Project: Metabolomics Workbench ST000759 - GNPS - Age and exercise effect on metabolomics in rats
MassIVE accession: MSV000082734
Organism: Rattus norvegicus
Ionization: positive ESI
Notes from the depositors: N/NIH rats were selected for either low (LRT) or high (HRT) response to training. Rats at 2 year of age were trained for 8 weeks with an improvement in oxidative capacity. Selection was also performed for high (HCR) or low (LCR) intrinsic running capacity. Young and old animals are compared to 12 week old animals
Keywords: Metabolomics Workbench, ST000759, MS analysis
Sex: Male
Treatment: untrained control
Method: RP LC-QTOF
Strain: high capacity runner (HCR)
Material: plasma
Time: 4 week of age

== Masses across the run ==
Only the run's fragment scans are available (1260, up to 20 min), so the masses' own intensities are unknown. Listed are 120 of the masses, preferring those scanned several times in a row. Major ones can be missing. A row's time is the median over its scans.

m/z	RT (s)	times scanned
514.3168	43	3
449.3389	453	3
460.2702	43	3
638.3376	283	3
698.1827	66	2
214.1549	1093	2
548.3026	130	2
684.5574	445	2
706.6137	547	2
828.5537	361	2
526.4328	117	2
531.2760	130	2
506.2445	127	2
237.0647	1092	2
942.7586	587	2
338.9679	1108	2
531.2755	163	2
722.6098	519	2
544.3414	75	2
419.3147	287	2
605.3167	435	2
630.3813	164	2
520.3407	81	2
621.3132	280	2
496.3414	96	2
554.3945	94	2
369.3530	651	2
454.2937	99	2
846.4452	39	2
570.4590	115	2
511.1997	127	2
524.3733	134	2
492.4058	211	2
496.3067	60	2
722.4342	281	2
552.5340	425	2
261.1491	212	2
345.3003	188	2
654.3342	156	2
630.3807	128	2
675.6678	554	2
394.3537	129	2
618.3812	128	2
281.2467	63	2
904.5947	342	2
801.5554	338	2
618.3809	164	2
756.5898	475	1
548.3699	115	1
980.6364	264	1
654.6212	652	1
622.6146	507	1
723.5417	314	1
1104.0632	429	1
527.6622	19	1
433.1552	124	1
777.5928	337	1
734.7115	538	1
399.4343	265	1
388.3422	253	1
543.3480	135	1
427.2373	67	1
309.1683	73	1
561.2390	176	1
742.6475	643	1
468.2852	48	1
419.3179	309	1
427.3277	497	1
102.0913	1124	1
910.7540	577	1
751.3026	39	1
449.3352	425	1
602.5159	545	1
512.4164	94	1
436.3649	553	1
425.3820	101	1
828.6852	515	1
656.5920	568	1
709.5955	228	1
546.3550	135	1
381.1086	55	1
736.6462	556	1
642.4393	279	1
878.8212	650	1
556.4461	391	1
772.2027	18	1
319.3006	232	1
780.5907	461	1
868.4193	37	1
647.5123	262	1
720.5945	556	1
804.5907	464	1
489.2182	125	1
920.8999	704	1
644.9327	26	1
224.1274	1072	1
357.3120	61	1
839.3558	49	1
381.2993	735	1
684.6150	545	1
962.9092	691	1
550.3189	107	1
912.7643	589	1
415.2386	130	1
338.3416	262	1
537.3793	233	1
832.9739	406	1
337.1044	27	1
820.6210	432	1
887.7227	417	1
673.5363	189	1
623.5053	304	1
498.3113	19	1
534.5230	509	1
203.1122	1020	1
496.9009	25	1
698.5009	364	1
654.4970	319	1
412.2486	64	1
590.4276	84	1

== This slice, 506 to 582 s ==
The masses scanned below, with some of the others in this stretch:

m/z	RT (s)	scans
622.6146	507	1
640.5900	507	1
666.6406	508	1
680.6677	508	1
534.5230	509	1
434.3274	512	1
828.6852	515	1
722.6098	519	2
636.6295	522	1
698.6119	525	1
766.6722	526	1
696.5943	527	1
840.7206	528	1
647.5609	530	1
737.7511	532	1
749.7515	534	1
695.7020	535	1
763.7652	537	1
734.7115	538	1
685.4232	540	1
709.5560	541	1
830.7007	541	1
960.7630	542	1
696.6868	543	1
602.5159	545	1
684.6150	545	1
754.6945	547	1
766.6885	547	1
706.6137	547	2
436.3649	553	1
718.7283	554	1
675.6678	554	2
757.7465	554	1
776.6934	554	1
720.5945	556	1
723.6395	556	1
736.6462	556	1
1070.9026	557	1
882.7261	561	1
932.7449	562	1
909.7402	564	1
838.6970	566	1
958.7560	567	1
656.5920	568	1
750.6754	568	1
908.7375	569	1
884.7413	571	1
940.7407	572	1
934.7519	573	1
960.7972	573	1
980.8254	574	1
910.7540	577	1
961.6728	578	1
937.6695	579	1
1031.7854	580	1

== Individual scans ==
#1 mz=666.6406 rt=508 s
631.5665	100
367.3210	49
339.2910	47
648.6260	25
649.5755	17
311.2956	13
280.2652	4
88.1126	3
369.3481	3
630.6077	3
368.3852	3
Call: Composition C42H84NO4+; not identified further.
Peak assignments: 311.2956 C20H39O2+; 339.2910 C21H39O3+; 367.3210 C23H43O3+; 648.6260 C42H82NO3+ (loss of H2O)

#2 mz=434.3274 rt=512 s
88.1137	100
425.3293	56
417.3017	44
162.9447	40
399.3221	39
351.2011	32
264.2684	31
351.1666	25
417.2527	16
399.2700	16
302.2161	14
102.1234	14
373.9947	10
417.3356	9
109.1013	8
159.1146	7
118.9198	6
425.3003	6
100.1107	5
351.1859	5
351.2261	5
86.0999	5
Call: Mass differences fit NH3 to 417.3017. Small ions: 109.1013 C8H13+. Formula: undetermined. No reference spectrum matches.

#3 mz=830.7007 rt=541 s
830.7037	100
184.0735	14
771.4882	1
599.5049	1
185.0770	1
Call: Likely the lipid PC O-40:1 (C48H96NO7P, [M+H]+).
Peak assignments: 184.0735 C5H15NO4P+; 830.7037 C48H97NO7P+ (precursor)

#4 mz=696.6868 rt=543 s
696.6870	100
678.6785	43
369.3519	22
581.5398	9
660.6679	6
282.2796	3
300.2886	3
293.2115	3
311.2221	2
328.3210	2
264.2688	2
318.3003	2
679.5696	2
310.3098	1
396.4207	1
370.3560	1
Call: Tentatively the lipid Cer 44:0;O3 (C44H89NO4, [M+H]+).
Peak assignments: 282.2796 C18H36NO+; 300.2886 C18H38NO2+; 369.3519 C27H45+; 660.6679 C44H86NO2+ (loss of 2 H2O); 678.6785 C44H88NO3+ (loss of H2O); 696.6870 C44H90NO4+ (precursor)

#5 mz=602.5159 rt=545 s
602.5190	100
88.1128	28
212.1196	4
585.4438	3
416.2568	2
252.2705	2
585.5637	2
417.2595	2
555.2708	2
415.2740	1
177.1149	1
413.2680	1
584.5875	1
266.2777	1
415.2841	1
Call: Small ions: 88.1128 C5H14N+. Tentative formulas, best first: C38H68NO4+ 0.27. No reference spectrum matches.

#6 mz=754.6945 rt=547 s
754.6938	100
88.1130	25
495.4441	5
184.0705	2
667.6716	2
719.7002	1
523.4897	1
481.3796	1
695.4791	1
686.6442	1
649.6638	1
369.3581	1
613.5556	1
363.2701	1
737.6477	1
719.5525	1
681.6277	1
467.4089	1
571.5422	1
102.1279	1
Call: Composition C46H92NO6+; not identified further. Class: Glycerolipids. This scan alone may not settle the call.
Peak assignments: 495.4441 C31H59O4+; 754.6938 C46H92NO6+ (precursor)

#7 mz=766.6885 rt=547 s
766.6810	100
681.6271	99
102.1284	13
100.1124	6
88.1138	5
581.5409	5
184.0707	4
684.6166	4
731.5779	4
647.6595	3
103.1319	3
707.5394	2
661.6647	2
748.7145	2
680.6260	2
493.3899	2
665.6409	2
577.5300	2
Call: Small ions: 102.1284 C6H16N+, 100.1124 C6H14N+. Formula: undetermined. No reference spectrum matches.

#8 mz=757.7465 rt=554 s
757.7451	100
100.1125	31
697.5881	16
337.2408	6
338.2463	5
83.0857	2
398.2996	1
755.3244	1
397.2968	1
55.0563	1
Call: Small ions: 100.1125 C6H14N+, 83.0857 C6H11+. Formula: undetermined. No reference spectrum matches.

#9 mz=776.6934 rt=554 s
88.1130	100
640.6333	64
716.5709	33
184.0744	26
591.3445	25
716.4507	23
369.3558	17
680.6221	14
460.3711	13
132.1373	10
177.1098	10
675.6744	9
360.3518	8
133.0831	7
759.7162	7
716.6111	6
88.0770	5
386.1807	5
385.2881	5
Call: Small ions: 132.1373 C7H18NO+, 88.1130 C5H14N+, 88.0770 C4H10NO+. Formula: undetermined. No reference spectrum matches.

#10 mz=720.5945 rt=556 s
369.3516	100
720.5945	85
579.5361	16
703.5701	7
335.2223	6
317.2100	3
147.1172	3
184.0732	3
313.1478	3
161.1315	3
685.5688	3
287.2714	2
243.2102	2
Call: [M+NH4]+ of C47H74O4; a weak lead is CCCCCC(O)C=CC1C(=O)C=CC1CC=CCCCC(=O)OC1CCC2(C)C(=CCC3C2CCC2(C)C(C(C)CCCC(C)C)CCC32)C1 or something close to it.
Peak assignments: 335.2223 C20H31O4+; 369.3516 C27H45+; 579.5361 C37H71O4+; 703.5701 C47H75O4+ (loss of NH3); 720.5945 C47H78NO4+ (precursor)
Structure candidates for C47H74O4 [M+NH4]+, most likely first: CCCCCC(O)C=CC1C(=O)C=CC1CC=CCCCC(=O)OC1CCC2(C)C(=CCC3C2CCC2(C)C(C(C)CCCC(C)C)CCC32)C1: 0.36; something else: 0.64

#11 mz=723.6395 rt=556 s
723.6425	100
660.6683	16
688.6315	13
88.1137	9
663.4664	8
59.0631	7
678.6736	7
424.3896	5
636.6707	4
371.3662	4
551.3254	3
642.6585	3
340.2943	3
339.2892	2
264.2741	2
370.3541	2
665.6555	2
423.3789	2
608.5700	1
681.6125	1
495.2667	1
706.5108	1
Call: Ion formula probably C47H83N2O3+. Another ion of the same compound would help confirm this.

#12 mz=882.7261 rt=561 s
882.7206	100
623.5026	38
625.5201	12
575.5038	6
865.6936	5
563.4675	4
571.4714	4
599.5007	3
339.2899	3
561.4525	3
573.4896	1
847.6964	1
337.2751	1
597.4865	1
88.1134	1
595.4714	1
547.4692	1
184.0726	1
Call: Likely formula C55H92O7 ([M+NH4]+, ion C55H96NO7+).
Peak assignments: 339.2899 C21H39O3+; 561.4525 C35H61O5+; 563.4675 C35H63O5+; 571.4714 C37H63O4+; 575.5038 C37H67O4+; 599.5007 C39H67O4+; 623.5026 C41H67O4+; 625.5201 C41H69O4+; 865.6936 C55H93O7+ (loss of NH3); 882.7206 C55H96NO7+ (precursor)

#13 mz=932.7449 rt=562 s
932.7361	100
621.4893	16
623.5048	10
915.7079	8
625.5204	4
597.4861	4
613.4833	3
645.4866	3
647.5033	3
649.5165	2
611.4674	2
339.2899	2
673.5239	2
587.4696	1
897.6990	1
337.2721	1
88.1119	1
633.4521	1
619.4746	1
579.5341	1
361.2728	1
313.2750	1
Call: Ion formula probably C59H98NO7+.
Peak assignments: 337.2721 C21H37O3+; 339.2899 C21H39O3+; 587.4696 C37H63O5+; 597.4861 C39H65O4+; 611.4674 C39H63O5+; 613.4833 C39H65O5+; 621.4893 C41H65O4+; 623.5048 C41H67O4+; 625.5204 C41H69O4+; 645.4866 C43H65O4+; 647.5033 C43H67O4+; 649.5165 C43H69O4+; 673.5239 C45H69O4+; 897.6990 C59H93O6+ (loss of H2O + NH3); 915.7079 C59H95O7+ (loss of NH3); 932.7361 C59H98NO7+ (precursor)

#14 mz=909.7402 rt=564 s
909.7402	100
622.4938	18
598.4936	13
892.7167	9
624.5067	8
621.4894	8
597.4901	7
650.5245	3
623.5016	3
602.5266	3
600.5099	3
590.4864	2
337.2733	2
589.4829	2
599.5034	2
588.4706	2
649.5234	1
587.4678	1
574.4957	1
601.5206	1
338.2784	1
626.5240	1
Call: Ion formula probably C57H98NO7+.

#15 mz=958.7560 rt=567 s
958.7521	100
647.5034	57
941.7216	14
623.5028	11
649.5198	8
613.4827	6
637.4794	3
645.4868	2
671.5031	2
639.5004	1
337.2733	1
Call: Ion formula probably C61H100NO7+. Another ion of the same compound would help confirm this.
Peak assignments: 613.4827 C39H65O5+; 623.5028 C41H67O4+; 637.4794 C41H65O5+; 647.5034 C43H67O4+; 649.5198 C43H69O4+; 941.7216 C61H97O7+ (loss of NH3); 958.7521 C61H100NO7+ (precursor)

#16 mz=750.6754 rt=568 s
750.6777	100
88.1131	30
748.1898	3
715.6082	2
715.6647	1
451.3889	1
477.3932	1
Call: Small ions: 88.1131 C5H14N+. Tentative formulas, best first: C43H93NO6P+ 0.29. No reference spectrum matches.

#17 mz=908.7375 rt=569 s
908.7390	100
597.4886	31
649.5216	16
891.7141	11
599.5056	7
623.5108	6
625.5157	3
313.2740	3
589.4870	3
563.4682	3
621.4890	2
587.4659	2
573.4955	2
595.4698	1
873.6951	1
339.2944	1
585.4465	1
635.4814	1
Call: Likely formula C57H94O7 ([M+NH4]+, ion C57H98NO7+).
Peak assignments: 313.2740 C19H37O3+; 563.4682 C35H63O5+; 587.4659 C37H63O5+; 597.4886 C39H65O4+; 599.5056 C39H67O4+; 621.4890 C41H65O4+; 623.5108 C37H69NO6+•; 625.5157 C41H69O4+; 649.5216 C43H69O4+; 891.7141 C57H95O7+ (loss of NH3); 908.7390 C57H98NO7+ (precursor)

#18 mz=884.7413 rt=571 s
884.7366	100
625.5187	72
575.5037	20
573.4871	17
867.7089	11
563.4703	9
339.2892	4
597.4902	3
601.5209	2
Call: Ion formula probably C55H98NO7+.
Peak assignments: 339.2892 C21H39O3+; 563.4703 C35H63O5+; 573.4871 C37H65O4+; 575.5037 C37H67O4+; 597.4902 C39H65O4+; 625.5187 C41H69O4+; 867.7089 C55H95O7+ (loss of NH3); 884.7366 C55H98NO7+ (precursor)

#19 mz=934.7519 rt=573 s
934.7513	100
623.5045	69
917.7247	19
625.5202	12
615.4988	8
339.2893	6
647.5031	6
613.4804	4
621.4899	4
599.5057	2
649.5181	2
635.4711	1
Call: Likely formula C59H96O7 ([M+NH4]+, ion C59H100NO7+). Class: Glycerolipids.
Peak assignments: 339.2893 C21H39O3+; 613.4804 C39H65O5+; 615.4988 C39H67O5+; 621.4899 C41H65O4+; 623.5045 C41H67O4+; 625.5202 C41H69O4+; 647.5031 C43H67O4+; 917.7247 C59H97O7+ (loss of NH3); 934.7513 C59H100NO7+ (precursor)

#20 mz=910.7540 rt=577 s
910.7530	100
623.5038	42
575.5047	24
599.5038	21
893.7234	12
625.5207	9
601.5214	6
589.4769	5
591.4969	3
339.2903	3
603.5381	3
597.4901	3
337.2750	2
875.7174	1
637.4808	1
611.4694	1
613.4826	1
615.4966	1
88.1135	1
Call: Likely formula C57H96O7 ([M+NH4]+, ion C57H100NO7+).
Peak assignments: 337.2750 C21H37O3+; 339.2903 C21H39O3+; 575.5047 C37H67O4+; 591.4969 C37H67O5+; 597.4901 C39H65O4+; 599.5038 C39H67O4+; 601.5214 C39H69O4+; 603.5381 C39H71O4+; 623.5038 C41H67O4+; 625.5207 C41H69O4+; 893.7234 C57H97O7+ (loss of NH3); 910.7530 C57H100NO7+ (precursor)

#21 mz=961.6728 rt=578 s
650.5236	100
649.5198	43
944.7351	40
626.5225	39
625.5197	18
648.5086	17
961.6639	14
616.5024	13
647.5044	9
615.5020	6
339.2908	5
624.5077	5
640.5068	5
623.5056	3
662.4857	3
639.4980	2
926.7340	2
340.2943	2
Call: Ion formula probably C61H94KO6+.
Peak assignments: 339.2908 C21H39O3+; 615.5020 C39H67O5+; 626.5225 C43H71K+•; 961.6639 C61H94KO6+ (precursor)

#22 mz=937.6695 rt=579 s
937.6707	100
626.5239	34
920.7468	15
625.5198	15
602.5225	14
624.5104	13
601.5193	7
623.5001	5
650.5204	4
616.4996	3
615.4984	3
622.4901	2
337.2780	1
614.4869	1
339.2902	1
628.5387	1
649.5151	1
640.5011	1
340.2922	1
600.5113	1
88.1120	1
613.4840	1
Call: Ion formula probably C59H94KO6+.
Peak assignments: 601.5193 C39H69O4+; 602.5225 C41H71K+•; 615.4984 C39H67O5+; 650.5204 C45H71K+•; 937.6707 C59H94KO6+ (precursor)

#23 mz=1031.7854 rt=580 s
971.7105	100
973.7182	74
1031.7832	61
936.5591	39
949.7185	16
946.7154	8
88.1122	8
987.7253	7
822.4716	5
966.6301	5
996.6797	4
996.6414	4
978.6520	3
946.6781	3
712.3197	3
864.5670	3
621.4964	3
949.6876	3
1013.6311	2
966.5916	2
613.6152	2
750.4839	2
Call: Ion formula probably C67H103N2O6+. Another ion of the same compound would help confirm this.
Peak assignments: 88.1122 C5H14N+; 949.7185 C65H93N2O3+; 971.7105 C65H95O6+ (loss of C2H8N2); 973.7182 C64H95NO6+•; 987.7253 C64H95N2O6+ (loss of C3H8); 1031.7832 C67H103N2O6+ (precursor)

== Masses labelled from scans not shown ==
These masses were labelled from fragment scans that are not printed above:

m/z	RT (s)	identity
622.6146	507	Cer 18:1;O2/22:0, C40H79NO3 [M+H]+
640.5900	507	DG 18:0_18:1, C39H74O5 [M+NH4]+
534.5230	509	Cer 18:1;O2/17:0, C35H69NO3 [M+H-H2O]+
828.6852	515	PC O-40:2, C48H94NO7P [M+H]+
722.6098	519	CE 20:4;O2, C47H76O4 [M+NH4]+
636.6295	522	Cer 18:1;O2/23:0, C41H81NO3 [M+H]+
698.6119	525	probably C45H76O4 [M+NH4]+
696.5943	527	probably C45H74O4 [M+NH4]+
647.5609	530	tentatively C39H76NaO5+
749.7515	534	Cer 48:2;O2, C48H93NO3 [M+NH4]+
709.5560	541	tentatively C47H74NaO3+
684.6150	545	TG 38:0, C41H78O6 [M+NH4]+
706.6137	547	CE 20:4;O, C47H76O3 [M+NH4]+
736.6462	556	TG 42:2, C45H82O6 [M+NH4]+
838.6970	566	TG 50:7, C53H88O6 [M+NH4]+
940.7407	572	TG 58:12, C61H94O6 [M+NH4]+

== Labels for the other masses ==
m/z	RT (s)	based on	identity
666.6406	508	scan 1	C42H84NO4+
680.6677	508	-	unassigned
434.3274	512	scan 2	unassigned
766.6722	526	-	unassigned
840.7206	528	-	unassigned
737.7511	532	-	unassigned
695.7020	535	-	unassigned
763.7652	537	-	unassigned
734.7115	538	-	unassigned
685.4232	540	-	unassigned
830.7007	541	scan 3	likely PC O-40:1, C48H96NO7P [M+H]+
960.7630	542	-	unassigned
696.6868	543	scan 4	tentatively Cer 44:0;O3, C44H89NO4 [M+H]+
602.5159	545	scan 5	unassigned
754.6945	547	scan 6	probably C46H92NO6+
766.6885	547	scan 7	unassigned
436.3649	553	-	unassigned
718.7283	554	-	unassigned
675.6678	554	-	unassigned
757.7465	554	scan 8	unassigned
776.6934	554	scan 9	unassigned
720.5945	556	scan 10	tentatively CCCCCC(O)C=CC1C(=O)C=CC1CC=CCCCC(=O)OC1CCC2(C)C(=CCC3C2CCC2(C)C(C(C)CCCC(C)C)CCC32)C1 or an isomer, C47H74O4 [M+NH4]+
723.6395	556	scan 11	tentatively C47H83N2O3+
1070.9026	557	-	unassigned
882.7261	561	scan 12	probably C55H92O7 [M+NH4]+
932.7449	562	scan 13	tentatively C59H98NO7+
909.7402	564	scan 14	perhaps an isotope peak of C57H98NO7+
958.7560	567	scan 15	tentatively C61H100NO7+
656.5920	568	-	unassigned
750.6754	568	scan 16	unassigned
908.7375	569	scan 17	probably C57H94O7 [M+NH4]+
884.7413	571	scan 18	tentatively C55H98NO7+
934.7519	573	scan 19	probably C59H96O7 [M+NH4]+
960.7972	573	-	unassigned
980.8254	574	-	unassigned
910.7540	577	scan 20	probably C57H96O7 [M+NH4]+
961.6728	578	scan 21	tentatively C61H94KO6+
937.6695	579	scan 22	tentatively C59H94KO6+
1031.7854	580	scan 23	tentatively C67H103N2O6+